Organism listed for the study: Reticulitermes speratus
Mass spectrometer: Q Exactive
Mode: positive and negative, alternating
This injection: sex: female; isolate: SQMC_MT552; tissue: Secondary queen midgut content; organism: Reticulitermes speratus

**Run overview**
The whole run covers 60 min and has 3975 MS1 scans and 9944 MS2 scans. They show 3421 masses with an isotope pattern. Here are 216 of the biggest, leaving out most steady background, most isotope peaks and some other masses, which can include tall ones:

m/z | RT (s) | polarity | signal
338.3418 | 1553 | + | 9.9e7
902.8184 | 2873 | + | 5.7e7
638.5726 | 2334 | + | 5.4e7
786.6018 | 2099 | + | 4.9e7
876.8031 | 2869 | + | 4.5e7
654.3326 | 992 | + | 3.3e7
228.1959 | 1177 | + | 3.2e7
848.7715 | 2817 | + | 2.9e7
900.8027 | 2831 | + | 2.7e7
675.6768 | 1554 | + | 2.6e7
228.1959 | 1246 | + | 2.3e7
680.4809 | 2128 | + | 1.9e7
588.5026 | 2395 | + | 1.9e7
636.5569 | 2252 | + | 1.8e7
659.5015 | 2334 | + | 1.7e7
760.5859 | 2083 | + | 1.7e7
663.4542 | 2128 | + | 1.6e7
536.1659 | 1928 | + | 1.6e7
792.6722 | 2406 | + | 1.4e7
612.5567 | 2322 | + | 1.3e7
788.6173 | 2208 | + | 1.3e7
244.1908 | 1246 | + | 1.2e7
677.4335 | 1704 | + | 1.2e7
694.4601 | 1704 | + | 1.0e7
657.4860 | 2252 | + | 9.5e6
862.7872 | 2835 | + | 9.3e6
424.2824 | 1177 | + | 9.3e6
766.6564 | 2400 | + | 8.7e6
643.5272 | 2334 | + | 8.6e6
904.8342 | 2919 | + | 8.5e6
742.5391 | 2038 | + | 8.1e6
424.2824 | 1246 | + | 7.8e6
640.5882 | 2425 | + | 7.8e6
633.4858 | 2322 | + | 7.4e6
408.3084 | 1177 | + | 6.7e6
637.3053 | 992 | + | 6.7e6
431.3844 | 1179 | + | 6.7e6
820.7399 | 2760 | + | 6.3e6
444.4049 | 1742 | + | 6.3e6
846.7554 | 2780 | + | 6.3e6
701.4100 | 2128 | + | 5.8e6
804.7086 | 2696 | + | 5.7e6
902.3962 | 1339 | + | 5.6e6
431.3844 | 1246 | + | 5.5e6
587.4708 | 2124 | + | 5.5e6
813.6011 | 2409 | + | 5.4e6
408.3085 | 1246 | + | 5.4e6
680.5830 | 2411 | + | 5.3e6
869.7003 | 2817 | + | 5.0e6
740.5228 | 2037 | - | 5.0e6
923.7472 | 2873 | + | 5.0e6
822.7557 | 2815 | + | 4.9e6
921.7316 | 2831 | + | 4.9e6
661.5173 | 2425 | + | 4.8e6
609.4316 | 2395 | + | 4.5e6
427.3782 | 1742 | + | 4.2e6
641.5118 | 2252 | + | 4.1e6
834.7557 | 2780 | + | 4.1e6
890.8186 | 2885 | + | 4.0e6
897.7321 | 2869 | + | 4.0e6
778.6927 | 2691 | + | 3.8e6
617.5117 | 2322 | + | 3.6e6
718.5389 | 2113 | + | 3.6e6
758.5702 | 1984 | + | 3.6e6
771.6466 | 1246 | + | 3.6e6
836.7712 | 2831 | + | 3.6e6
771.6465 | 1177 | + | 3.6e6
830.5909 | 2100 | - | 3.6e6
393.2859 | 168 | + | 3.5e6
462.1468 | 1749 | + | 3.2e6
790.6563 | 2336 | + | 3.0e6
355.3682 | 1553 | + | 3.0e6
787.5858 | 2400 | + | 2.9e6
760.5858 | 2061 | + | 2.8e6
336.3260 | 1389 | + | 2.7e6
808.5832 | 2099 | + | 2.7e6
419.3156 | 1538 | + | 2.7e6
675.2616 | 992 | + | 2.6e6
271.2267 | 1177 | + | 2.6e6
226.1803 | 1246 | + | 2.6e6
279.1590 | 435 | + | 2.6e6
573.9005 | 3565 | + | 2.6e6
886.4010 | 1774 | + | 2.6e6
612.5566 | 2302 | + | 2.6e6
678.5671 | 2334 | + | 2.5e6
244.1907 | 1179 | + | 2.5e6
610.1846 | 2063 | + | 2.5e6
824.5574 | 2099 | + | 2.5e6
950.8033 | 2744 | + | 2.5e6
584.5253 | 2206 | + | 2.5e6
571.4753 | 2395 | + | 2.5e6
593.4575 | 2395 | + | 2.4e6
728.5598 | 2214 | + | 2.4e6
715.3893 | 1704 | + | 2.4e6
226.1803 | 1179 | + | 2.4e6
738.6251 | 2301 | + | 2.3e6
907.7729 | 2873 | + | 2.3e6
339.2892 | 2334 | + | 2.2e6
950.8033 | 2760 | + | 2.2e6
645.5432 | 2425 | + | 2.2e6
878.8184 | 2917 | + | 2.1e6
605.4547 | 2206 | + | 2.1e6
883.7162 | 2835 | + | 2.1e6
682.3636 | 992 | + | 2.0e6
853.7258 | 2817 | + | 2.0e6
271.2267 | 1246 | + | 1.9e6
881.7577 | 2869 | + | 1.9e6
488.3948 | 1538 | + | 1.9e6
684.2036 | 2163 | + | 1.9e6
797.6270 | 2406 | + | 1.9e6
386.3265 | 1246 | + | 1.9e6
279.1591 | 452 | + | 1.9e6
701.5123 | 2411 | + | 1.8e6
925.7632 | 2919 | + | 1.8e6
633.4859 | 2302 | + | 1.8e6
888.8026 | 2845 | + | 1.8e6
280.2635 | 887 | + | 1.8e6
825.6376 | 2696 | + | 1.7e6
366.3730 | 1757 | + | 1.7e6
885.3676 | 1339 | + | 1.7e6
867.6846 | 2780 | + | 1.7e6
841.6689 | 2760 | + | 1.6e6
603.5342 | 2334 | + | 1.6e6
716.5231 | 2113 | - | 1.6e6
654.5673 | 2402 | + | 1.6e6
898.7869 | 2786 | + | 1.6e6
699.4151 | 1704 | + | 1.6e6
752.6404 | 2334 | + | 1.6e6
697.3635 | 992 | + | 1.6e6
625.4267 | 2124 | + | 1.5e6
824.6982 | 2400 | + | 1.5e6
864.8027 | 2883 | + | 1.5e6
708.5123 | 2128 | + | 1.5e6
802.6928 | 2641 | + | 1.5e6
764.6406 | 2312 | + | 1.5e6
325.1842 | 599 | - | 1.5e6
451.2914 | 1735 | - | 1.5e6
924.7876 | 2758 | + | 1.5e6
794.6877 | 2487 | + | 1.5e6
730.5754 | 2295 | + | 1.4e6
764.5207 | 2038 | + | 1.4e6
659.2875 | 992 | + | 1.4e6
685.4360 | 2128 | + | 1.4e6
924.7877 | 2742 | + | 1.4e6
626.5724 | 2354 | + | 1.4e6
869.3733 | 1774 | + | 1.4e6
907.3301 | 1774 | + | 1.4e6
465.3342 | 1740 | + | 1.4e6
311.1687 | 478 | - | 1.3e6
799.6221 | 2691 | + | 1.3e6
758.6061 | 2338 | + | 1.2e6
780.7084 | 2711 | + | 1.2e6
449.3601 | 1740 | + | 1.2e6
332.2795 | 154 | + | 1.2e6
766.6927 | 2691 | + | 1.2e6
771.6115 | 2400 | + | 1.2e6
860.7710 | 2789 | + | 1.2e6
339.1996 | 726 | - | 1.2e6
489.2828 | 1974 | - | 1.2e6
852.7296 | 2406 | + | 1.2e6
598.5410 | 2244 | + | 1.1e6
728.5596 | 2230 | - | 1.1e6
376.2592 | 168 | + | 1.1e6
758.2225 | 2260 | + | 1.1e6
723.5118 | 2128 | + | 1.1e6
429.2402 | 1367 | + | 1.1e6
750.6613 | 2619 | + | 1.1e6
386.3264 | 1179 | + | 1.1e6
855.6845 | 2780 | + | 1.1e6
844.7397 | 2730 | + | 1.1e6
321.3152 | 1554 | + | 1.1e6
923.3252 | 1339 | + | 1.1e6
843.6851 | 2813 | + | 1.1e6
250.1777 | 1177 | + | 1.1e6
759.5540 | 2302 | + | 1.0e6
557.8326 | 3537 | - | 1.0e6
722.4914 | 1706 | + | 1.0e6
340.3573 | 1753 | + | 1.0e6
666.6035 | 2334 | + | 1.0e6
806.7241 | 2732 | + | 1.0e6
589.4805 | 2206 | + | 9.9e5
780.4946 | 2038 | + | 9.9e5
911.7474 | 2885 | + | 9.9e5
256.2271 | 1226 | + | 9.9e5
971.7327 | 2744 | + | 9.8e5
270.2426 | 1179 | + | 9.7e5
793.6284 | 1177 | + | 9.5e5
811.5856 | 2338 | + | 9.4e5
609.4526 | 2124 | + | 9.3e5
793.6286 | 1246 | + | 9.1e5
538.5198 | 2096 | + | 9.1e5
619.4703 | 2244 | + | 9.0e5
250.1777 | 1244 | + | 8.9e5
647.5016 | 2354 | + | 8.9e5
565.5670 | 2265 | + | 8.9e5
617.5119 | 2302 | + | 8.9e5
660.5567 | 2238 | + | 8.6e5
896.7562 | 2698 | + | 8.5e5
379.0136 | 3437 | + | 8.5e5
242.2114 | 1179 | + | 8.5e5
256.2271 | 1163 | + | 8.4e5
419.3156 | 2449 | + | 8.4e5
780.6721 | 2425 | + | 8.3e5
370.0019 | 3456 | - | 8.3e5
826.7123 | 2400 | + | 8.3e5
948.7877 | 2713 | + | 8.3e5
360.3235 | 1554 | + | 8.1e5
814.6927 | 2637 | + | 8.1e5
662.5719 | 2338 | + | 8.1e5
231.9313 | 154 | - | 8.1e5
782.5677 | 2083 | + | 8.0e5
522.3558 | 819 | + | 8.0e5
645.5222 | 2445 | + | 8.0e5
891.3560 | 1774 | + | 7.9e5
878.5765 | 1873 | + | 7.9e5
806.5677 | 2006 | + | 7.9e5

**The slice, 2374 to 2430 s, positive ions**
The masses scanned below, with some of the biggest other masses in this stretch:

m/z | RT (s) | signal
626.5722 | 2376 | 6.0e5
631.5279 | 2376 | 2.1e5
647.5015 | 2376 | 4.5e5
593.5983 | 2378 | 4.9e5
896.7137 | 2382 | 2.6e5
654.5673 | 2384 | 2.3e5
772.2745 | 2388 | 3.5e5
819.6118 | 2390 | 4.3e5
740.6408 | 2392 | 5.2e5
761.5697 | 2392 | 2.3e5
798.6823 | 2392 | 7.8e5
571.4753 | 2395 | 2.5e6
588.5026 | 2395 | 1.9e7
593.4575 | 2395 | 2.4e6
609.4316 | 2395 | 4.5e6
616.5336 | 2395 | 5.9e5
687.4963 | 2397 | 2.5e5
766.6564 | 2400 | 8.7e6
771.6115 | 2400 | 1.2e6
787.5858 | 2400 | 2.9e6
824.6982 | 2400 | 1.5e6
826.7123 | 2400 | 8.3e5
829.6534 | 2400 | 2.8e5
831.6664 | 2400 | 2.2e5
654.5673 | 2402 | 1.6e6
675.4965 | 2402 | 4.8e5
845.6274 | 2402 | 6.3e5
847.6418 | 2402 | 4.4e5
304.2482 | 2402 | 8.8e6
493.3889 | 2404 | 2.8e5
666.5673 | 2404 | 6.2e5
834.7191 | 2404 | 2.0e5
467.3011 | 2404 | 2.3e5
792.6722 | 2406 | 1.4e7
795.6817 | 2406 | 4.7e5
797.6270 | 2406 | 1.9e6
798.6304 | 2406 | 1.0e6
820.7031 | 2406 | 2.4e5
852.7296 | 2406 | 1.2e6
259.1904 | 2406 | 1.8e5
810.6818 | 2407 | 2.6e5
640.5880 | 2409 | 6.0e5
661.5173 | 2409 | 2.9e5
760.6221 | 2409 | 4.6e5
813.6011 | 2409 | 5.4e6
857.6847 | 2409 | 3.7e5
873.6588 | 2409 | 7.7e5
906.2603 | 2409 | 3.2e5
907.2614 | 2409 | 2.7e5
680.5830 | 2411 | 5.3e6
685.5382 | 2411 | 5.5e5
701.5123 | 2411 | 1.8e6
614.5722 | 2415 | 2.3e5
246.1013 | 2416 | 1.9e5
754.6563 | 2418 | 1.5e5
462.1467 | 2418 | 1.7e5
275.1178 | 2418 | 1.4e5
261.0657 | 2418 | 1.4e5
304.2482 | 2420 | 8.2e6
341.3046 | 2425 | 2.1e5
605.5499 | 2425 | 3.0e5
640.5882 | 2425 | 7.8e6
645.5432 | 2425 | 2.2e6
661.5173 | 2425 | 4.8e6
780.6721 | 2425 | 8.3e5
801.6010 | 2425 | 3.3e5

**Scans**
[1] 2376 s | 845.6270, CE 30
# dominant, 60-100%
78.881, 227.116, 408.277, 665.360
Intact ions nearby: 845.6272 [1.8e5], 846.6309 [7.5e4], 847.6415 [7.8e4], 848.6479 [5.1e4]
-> Tentative composition C49H90KO8+. This ion alone may not settle the call. Much of the strong signal is not assigned to this ion.

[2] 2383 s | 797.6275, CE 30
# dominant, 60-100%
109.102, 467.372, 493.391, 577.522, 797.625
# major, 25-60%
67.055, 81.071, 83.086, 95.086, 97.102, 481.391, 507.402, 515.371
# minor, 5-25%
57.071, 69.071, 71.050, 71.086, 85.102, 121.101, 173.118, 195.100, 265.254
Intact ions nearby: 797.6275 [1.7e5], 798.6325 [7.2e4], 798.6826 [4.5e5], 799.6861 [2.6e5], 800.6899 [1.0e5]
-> Tentative composition C48H86NaO7+.
Fragment ions: 797.625 = precursor; 577.522 = C37H69O4+; 515.371 = C30H52NaO5+; 507.402 = C29H56NaO5+; 493.391 = C30H53O5+; 481.391 = C29H53O5+; 467.372 = C26H52NaO5+; 265.254 = C18H33O+; 195.100 = C9H16NaO3+; 173.118 = C9H17O3+; 121.101 = C9H13+; 109.102 = C8H13+; 97.102 = C7H13+; 95.086 = C7H11+; 85.102 = C6H13+; 83.086 = C6H11+; 81.071 = C6H9+; 71.086 = C5H11+; 71.050 = C4H7O+; 69.071 = C5H9+; 67.055 = C5H7+; 57.071 = C4H9+

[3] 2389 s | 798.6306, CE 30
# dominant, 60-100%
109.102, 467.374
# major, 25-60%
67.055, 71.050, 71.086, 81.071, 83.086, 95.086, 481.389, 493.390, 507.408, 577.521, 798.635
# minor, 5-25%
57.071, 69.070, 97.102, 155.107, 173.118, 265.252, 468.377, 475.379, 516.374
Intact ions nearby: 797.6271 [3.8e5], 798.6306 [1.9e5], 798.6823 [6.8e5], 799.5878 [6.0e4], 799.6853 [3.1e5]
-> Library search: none. No confident formula. The spectrum may be mixed.

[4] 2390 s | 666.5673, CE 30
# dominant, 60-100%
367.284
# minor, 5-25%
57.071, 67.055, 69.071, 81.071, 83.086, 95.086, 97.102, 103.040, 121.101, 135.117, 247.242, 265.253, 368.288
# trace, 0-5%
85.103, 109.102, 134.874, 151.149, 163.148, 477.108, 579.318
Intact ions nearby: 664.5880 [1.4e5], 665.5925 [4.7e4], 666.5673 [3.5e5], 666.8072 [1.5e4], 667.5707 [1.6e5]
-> C40H76NO6+; most likely C40H72O6 as [M+NH4]+. No structure assigned.
Candidates for C40H72O6 [M+NH4]+, with the chance of each: CCCCCCCCC=CCCCCCCCC(=O)OCC(COC=O)OC(=O)CCCCCCCC=CCCCCCCCC 0.26; CCCCCCCCC=CCCCCCCCC(=O)OCC(COC(=O)CCCCCCCC=CCCCCCCCC)OC=O 0.21; not listed 0.53
Fragment ions: 367.284 = C22H39O4+; 265.253 = C18H33O+; 247.242 = C18H31+; 163.148 = C12H19+; 151.149 = C11H19+; 135.117 = C10H15+; 121.101 = C9H13+; 109.102 = C8H13+; 103.040 = C4H7O3+; 97.102 = C7H13+; 95.086 = C7H11+; 83.086 = C6H11+; 81.071 = C6H9+; 69.071 = C5H9+; 67.055 = C5H7+; 57.071 = C4H9+

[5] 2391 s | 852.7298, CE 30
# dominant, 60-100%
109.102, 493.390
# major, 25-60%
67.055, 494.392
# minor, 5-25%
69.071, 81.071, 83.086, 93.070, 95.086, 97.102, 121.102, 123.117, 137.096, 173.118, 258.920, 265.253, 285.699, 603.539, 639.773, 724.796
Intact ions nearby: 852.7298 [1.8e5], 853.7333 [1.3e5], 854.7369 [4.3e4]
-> Tentative composition C51H98NO8+.
Fragment ions: 493.390 = C30H53O5+; 265.253 = C18H33O+; 173.118 = C9H17O3+; 137.096 = C9H13O+; 123.117 = C9H15+; 121.102 = C9H13+; 109.102 = C8H13+; 97.102 = C7H13+; 95.086 = C7H11+; 93.070 = C7H9+; 83.086 = C6H11+; 81.071 = C6H9+; 69.071 = C5H9+; 67.055 = C5H7+

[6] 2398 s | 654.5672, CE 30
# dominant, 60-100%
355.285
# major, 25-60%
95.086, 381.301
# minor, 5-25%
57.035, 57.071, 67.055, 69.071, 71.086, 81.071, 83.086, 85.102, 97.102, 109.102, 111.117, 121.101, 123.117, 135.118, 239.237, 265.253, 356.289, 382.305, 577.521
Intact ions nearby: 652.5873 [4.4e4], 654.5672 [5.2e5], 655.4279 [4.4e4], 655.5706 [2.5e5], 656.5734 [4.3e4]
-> C39H76NO6+; most likely C39H72O6 as [M+NH4]+. No structure assigned. Class: Glycerolipids.
Fragment ions: 577.521 = C37H69O4+ loss of C2H7NO2; 381.301 = C23H41O4+; 355.285 = C21H39O4+; 265.253 = C18H33O+; 239.237 = C16H31O+; 135.118 = C10H15+; 123.117 = C9H15+; 121.101 = C9H13+; 111.117 = C8H15+; 109.102 = C8H13+; 97.102 = C7H13+; 95.086 = C7H11+; 85.102 = C6H13+; 83.086 = C6H11+; 81.071 = C6H9+; 71.086 = C5H11+; 69.071 = C5H9+; 67.055 = C5H7+; 57.071 = C4H9+; 57.035 = C3H5O+

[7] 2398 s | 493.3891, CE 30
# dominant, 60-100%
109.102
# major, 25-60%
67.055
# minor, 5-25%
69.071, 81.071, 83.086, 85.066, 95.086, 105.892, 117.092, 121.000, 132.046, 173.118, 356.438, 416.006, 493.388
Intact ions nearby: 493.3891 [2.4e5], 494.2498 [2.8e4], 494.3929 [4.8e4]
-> This mass peaks at the same time as that of scan 2, whose fragments include this mass, so it may be a piece formed before the scan. From this scan alone: Tentative composition C30H53O5+.
Fragment ions: 493.388 = precursor; 173.118 = C9H17O3+; 117.092 = C6H13O2+; 109.102 = C8H13+; 95.086 = C7H11+; 85.066 = C5H9O+; 83.086 = C6H11+; 81.071 = C6H9+; 69.071 = C5H9+; 67.055 = C5H7+

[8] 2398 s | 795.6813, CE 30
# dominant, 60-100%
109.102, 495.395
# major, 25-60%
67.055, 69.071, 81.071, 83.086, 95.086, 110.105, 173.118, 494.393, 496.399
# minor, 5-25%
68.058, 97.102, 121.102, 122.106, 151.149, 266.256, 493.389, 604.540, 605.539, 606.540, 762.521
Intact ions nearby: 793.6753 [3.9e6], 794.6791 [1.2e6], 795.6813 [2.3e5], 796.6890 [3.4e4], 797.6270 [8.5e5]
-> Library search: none. No confident formula.

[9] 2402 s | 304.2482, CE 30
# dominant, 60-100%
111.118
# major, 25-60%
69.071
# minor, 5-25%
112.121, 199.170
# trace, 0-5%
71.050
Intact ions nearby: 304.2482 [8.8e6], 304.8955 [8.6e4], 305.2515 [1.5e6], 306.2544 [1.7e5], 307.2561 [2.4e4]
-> Likely 2,2,4-Trimethyl-1,3-pentadienol diisobutyrate, CC(C)C(=O)OCC(C)(C)C(OC(=O)C(C)C)C(C)C (C16H30O4, [M+NH4]+). Class: Carboxylic acids and derivatives.
Candidates for C16H30O4 [M+NH4]+, with the chance of each: 2,2,4-Trimethyl-1,3-pentadienol diisobutyrate, CC(C)C(=O)OCC(C)(C)C(OC(=O)C(C)C)C(C)C 0.87; (3-butanoyloxy-2,2,4-trimethylpentyl) butanoate, CCCC(=O)OCC(C)(C)C(OC(=O)CCC)C(C)C 0.04; not listed 0.09
Fragment ions: 199.170 = C12H23O2+ loss of C4H11NO2; 111.118 = C8H15+ loss of C8H19NO4; 69.071 = C5H9+

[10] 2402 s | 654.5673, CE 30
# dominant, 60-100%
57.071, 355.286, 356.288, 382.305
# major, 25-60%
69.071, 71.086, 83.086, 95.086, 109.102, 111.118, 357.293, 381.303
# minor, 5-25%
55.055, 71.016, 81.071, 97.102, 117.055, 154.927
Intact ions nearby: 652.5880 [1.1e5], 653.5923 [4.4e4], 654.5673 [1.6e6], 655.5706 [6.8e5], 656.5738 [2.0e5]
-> Composition C39H76NO6+; not identified further. Class: Glycerolipids. A better scan would help confirm this.
Fragment ions: 355.286 = C21H39O4+; 117.055 = C5H9O3+; 111.118 = C8H15+; 109.102 = C8H13+; 97.102 = C7H13+; 95.086 = C7H11+; 83.086 = C6H11+; 81.071 = C6H9+; 71.086 = C5H11+; 69.071 = C5H9+; 57.071 = C4H9+; 55.055 = C4H7+

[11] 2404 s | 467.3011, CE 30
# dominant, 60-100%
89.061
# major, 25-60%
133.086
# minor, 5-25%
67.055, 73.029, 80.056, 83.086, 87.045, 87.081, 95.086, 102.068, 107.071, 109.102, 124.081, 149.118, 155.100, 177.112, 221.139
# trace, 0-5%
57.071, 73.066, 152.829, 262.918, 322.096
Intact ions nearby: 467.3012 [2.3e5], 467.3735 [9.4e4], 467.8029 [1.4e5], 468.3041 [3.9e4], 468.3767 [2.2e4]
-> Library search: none. No confident formula. The spectrum may be mixed.

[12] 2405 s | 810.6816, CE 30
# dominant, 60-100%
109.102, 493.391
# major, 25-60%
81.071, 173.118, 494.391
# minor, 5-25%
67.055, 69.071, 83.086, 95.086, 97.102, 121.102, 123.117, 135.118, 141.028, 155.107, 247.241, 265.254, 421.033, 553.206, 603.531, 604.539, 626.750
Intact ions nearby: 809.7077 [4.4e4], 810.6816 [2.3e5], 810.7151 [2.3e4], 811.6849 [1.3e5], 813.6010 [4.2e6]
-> Tentative composition C48H92NO8+.
Fragment ions: 493.391 = C30H53O5+; 265.254 = C18H33O+; 173.118 = C9H17O3+; 155.107 = C9H15O2+; 135.118 = C10H15+; 123.117 = C9H15+; 121.102 = C9H13+; 109.102 = C8H13+; 97.102 = C7H13+; 95.086 = C7H11+; 83.086 = C6H11+; 81.071 = C6H9+; 69.071 = C5H9+; 67.055 = C5H7+

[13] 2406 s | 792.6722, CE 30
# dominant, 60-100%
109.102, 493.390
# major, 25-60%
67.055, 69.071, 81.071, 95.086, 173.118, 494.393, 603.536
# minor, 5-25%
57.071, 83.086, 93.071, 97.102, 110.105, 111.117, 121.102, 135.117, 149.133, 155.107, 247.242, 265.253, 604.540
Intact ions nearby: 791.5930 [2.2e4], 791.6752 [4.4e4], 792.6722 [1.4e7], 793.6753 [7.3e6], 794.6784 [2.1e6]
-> This mass peaks at the same time as that of scan 2, and together they fit one molecule, C48H86O7, as [M+Na]+ there and [M+NH4]+ here. That would make the ion C48H90NO7+.
Fragment ions: 603.536 = C39H71O4+ loss of C9H19NO3; 493.390 = C30H53O5+; 265.253 = C18H33O+; 247.242 = C18H31+; 173.118 = C9H17O3+; 155.107 = C9H15O2+; 149.133 = C11H17+; 135.117 = C10H15+; 121.102 = C9H13+; 111.117 = C8H15+; 109.102 = C8H13+; 97.102 = C7H13+; 95.086 = C7H11+; 93.071 = C7H9+; 83.086 = C6H11+; 81.071 = C6H9+; 69.071 = C5H9+; 67.055 = C5H7+; 57.071 = C4H9+

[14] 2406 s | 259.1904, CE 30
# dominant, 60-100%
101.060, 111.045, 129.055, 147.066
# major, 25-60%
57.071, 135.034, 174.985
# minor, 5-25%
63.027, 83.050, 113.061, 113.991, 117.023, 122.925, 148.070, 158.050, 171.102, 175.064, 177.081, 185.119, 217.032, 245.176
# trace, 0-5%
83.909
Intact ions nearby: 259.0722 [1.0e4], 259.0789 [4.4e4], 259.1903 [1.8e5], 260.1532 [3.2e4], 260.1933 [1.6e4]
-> Tentatively dibutyladipate, CCCCOC(=O)CCCCC(=O)OCCCC (C14H26O4, [M+H]+).
Candidates for C14H26O4 [M+H]+, with the chance of each: dibutyladipate, CCCCOC(=O)CCCCC(=O)OCCCC 0.54; Diisobutyl adipate, CC(C)COC(=O)CCCCC(=O)OCC(C)C 0.19; not listed 0.27
Fragment ions: 245.176 = C13H25O4+ loss of CH2; 185.119 = C10H17O3+ loss of C4H10O; 171.102 = C9H15O3+ loss of C5H12O; 147.066 = C6H11O4+ loss of C8H16; 129.055 = C6H9O3+ loss of C8H18O; 113.061 = C6H9O2+ loss of C8H18O2; 111.045 = C6H7O2+; 101.060 = C5H9O2+ loss of C9H18O2; 83.050 = C5H7O+ loss of C9H20O3; 57.071 = C4H9+

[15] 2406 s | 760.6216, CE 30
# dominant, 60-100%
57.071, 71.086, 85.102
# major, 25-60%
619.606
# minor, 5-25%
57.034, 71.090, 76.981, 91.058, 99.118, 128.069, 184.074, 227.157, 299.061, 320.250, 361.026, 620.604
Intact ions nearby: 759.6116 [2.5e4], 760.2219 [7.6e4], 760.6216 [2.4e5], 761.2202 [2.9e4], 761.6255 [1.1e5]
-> Composition C43H87NO7P+; not identified further. Class: Glycerophospholipids.
Fragment ions: 320.250 = C24H32+•; 184.074 = C5H15NO4P+; 99.118 = C7H15+; 85.102 = C6H13+; 71.086 = C5H11+; 57.071 = C4H9+; 57.034 = C3H5O+

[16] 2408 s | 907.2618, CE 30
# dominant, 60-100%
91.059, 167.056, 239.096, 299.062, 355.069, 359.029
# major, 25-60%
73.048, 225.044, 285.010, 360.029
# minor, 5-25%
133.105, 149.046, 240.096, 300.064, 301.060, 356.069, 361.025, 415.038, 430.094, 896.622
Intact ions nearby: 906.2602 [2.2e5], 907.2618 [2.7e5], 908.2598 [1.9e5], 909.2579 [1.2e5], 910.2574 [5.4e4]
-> Reads as siloxane background ion.

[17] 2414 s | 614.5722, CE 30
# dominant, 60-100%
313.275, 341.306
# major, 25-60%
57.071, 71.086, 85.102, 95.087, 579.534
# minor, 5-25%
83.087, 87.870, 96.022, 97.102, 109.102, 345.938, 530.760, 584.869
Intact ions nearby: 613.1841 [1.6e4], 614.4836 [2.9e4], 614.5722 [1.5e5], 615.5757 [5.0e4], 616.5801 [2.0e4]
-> The fragments point to diacylglycerol: DG 16:0_18:0, C37H72O5, [M+NH4]+. Branching and the place of the chain on the backbone are not determined.
Fragment ions: 341.306 = C21H41O3+; 313.275 = C19H37O3+; 109.102 = C8H13+; 97.102 = C7H13+; 95.087 = C7H11+; 85.102 = C6H13+; 83.087 = C6H11+; 71.086 = C5H11+; 57.071 = C4H9+

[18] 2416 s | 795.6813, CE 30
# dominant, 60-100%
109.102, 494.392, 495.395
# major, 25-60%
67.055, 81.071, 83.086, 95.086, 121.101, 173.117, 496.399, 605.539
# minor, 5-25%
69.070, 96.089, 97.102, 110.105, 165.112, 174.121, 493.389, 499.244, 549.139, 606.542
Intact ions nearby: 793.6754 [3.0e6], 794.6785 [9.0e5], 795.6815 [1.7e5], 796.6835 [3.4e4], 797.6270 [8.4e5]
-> Tentative composition C47H91N2O7+. This ion alone may not settle the call.
Fragment ions: 605.539 = C38H71NO4+•; 493.389 = C30H53O5+; 173.117 = C9H17O3+; 165.112 = C7H17O4+; 121.101 = C9H13+; 109.102 = C8H13+; 97.102 = C7H13+; 95.086 = C7H11+; 83.086 = C6H11+; 81.071 = C6H9+; 69.070 = C5H9+; 67.055 = C5H7+

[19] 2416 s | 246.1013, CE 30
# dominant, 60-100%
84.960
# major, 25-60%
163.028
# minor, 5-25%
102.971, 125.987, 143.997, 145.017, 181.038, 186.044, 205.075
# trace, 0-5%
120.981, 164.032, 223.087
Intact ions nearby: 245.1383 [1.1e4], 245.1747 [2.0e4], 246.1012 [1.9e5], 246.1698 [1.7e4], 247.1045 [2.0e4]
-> Reads as calcium adduct ion (CaC9H20NO4+).

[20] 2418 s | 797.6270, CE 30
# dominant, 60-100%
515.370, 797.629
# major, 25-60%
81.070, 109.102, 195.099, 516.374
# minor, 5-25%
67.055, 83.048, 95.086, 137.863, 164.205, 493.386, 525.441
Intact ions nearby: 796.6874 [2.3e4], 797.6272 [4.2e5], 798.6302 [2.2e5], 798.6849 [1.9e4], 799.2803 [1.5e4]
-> Tentative composition C48H86NaO7+. Class: Glycerolipids. This ion alone may not settle the call.
Fragment ions: 797.629 = precursor; 493.386 = C28H54NaO5+; 195.099 = C9H16NaO3+; 109.102 = C8H13+; 95.086 = C7H11+; 83.048 = C3H8NaO+; 81.070 = C6H9+; 67.055 = C5H7+

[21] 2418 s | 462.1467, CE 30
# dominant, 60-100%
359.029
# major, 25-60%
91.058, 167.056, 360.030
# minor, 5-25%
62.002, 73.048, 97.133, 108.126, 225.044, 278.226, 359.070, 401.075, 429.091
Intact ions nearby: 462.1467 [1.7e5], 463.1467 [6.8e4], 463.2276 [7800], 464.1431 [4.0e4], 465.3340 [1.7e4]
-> Reads as siloxane background ion.

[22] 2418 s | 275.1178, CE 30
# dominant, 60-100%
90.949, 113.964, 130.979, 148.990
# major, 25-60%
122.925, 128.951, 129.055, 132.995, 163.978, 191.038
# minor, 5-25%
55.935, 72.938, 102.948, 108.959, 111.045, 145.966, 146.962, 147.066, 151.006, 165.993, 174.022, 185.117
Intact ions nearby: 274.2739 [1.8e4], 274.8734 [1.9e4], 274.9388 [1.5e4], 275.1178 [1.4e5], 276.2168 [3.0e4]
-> Reads as iron adduct ion (FeC11H25NO3+).

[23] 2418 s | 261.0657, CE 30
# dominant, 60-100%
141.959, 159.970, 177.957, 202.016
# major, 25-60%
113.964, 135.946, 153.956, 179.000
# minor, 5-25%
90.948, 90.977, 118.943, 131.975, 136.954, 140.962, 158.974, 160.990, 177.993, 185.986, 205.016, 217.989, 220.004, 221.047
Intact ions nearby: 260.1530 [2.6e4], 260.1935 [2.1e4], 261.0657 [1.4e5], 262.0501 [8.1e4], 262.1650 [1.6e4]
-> Reads as iron adduct ion (FeC9H19NO4+).

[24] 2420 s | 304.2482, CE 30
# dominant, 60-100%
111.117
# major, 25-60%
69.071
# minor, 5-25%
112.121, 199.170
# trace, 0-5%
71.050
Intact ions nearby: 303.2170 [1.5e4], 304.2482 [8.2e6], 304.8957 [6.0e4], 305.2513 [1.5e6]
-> Likely 2,2,4-Trimethyl-1,3-pentadienol diisobutyrate, CC(C)C(=O)OCC(C)(C)C(OC(=O)C(C)C)C(C)C (C16H30O4, [M+NH4]+). Class: Carboxylic acids and derivatives.
Candidates for C16H30O4 [M+NH4]+, with the chance of each: 2,2,4-Trimethyl-1,3-pentadienol diisobutyrate, CC(C)C(=O)OCC(C)(C)C(OC(=O)C(C)C)C(C)C 0.87; (3-butanoyloxy-2,2,4-trimethylpentyl) butanoate, CCCC(=O)OCC(C)(C)C(OC(=O)CCC)C(C)C 0.04; not listed 0.09
Fragment ions: 199.170 = C12H23O2+ loss of C4H11NO2; 111.117 = C8H15+ loss of C8H19NO4; 69.071 = C5H9+

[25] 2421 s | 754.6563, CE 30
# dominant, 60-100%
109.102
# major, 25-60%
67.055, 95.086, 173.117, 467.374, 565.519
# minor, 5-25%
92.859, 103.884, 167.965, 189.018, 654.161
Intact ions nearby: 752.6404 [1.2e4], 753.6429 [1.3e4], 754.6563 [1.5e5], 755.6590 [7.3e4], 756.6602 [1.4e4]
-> Tentative composition C45H88NO7+.
Fragment ions: 565.519 = C36H69O4+ loss of C9H19NO3; 467.374 = C28H51O5+; 173.117 = C9H17O3+; 109.102 = C8H13+; 95.086 = C7H11+; 67.055 = C5H7+

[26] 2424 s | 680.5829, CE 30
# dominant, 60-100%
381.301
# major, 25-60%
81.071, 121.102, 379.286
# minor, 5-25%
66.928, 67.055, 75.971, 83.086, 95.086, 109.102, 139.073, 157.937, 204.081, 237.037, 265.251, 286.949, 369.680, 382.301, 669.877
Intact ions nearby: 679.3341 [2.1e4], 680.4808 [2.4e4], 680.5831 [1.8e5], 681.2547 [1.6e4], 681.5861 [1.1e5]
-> C41H78NO6+; most likely C41H74O6 as [M+NH4]+. No structure assigned.
Fragment ions: 381.301 = C23H41O4+; 379.286 = C23H39O4+; 121.102 = C9H13+; 109.102 = C8H13+; 95.086 = C7H11+; 83.086 = C6H11+; 81.071 = C6H9+; 67.055 = C5H7+

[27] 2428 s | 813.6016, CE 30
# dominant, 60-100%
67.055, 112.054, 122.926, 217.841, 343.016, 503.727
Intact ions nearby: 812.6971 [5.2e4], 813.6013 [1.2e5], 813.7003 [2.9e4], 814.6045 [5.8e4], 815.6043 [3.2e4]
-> This mass peaks at the same time as that of scan 2, and together they fit one molecule, C48H86O7, as [M+Na]+ there and [M+K]+ here. So this ion is probably C48H86KO7+.

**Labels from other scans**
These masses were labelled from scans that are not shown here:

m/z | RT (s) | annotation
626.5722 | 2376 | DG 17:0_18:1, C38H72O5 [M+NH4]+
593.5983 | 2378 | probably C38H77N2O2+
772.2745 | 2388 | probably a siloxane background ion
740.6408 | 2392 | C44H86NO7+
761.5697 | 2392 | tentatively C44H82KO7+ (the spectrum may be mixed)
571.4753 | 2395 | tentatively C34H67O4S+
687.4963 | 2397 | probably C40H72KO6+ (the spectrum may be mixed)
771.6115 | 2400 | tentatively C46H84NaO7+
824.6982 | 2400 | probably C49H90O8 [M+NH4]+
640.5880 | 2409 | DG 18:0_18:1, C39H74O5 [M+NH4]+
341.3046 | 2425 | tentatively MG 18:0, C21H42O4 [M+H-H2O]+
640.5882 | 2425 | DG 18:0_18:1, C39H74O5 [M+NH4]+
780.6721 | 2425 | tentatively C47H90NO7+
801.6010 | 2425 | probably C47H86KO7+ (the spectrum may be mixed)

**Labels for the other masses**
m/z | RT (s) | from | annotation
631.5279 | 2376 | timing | probably [M+Na]+ of the molecule that gives 626.5722 (DG 17:0_18:1)
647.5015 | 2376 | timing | probably [M+K]+ of the molecule that gives 626.5722 (DG 17:0_18:1)
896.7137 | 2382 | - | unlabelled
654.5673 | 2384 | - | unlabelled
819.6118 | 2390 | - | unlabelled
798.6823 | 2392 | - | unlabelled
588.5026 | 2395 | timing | probably [M+NH4]+ of the molecule that gives 571.4753 (tentatively C34H66O4S)
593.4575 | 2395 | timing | probably [M+Na]+ of the molecule that gives 571.4753 (tentatively C34H66O4S)
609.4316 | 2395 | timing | probably [M+K]+ of the molecule that gives 571.4753 (tentatively C34H66O4S)
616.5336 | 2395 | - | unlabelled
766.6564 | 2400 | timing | probably [M+NH4]+ of the molecule that gives 771.6115 (tentatively C46H84O7)
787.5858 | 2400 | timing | probably [M+K]+ of the molecule that gives 771.6115 (tentatively C46H84O7)
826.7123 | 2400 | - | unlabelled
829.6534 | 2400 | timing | probably [M+Na]+ of the molecule that gives 824.6982 (C49H90O8)
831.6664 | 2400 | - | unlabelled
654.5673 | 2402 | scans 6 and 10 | probably C39H72O6 [M+NH4]+
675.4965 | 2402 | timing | probably [M+K]+ of the molecule that gives 654.5673 (C39H72O6)
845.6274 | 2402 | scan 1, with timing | probably [M+K]+ of the molecule that gives 824.6982 (C49H90O8)
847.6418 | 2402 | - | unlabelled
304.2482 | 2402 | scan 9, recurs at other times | likely 2,2,4-Trimethyl-1,3-pentadienol diisobutyrate, C16H30O4 [M+NH4]+, usually a lab contaminant (perhaps background, or a peak's tail)
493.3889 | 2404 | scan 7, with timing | C30H53O5+, probably an in-source fragment of the molecule that gives 852.7296 (tentatively C51H94O8)
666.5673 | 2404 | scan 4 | probably C40H72O6 [M+NH4]+
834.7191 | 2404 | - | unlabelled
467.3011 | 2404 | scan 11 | unlabelled
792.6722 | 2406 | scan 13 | tentatively C48H90NO7+
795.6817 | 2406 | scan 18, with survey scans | probably an isotope peak of 792.6722, and not the ion that its scan alone suggests
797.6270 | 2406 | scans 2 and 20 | tentatively C48H86NaO7+
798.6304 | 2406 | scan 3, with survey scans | probably an isotope peak of 797.6270
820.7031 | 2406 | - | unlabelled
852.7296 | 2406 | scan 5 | tentatively C51H98NO8+, which with 857.6847, 873.6588 and 493.3889 fits [M+NH4]+ of C51H94O8
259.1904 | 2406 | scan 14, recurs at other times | tentatively dibutyladipate, C14H26O4 [M+H]+, usually a lab contaminant (perhaps background, or a peak's tail)
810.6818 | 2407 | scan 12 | tentatively C48H92NO8+
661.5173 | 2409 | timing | probably [M+K]+ of the molecule that gives 640.5880 (DG 18:0_18:1)
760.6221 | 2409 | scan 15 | C43H87NO7P+
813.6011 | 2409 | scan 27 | probably C48H86KO7+ (the spectrum may be mixed)
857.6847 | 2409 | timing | probably [M+Na]+ of the molecule that gives 852.7296 (tentatively C51H94O8)
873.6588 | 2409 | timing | probably [M+K]+ of the molecule that gives 852.7296 (tentatively C51H94O8)
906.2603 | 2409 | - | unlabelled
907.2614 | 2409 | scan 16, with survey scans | probably an isotope peak of 906.2603
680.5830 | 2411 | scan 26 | probably C41H74O6 [M+NH4]+
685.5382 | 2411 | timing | probably [M+Na]+ of the molecule that gives 680.5830 (C41H74O6)
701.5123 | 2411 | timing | probably [M+K]+ of the molecule that gives 680.5830 (C41H74O6)
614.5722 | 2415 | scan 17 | DG 16:0_18:0, C37H72O5 [M+NH4]+
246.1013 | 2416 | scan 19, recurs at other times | probably a calcium adduct ion (perhaps background, or a peak's tail)
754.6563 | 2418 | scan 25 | tentatively C45H88NO7+
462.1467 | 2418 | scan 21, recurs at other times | probably a siloxane background ion (perhaps background, or a peak's tail)
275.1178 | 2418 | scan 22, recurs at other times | probably an iron adduct ion (perhaps background, or a peak's tail)
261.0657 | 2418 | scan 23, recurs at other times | probably an iron adduct ion (perhaps background, or a peak's tail)
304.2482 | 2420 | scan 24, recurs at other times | likely 2,2,4-Trimethyl-1,3-pentadienol diisobutyrate, C16H30O4 [M+NH4]+, usually a lab contaminant (perhaps background, or a peak's tail)
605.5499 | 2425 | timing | probably [M+H-H2O]+ of the molecule that gives 640.5882 (DG 18:0_18:1)
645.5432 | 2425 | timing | probably [M+Na]+ of the molecule that gives 640.5882 (DG 18:0_18:1)
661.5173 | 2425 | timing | probably [M+K]+ of the molecule that gives 640.5882 (DG 18:0_18:1)

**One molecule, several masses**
- At 2376 s, 3 masses probably come from one molecule, DG 17:0_18:1 (C38H72O5): 626.5722 [M+NH4]+, 631.5279 [M+Na]+ and 647.5015 [M+K]+.
- At 2395 s, 4 masses probably come from one molecule, C34H66O4S: 571.4753 [M+H]+, 593.4575 [M+Na]+, 588.5026 [M+NH4]+ and 609.4316 [M+K]+.
- At 2400 s, 3 masses probably come from one molecule, C49H90O8: 824.6982 [M+NH4]+, 829.6534 [M+Na]+ and 845.6274 [M+K]+.
- At 2400 s, 3 masses probably come from one molecule, C46H84O7: 771.6115 [M+Na]+, 766.6564 [M+NH4]+ and 787.5858 [M+K]+.
- At 2402 s, 2 masses probably come from one molecule, C39H72O6: 654.5673 [M+NH4]+ and 675.4965 [M+K]+.
- At 2406 s, 4 masses probably come from one molecule, C51H94O8: 852.7296 [M+NH4]+, 857.6847 [M+Na]+, 873.6588 [M+K]+ and 493.3889 fragment.
- At 2409 s, 2 masses probably come from one molecule, DG 18:0_18:1 (C39H74O5): 640.5880 [M+NH4]+ and 661.5173 [M+K]+.
- At 2411 s, 3 masses probably come from one molecule, C41H74O6: 680.5830 [M+NH4]+, 685.5382 [M+Na]+ and 701.5123 [M+K]+.
- At 2425 s, 4 masses probably come from one molecule, DG 18:0_18:1 (C39H74O5): 640.5882 [M+NH4]+, 645.5432 [M+Na]+, 661.5173 [M+K]+ and 605.5499 [M+H-H2O]+.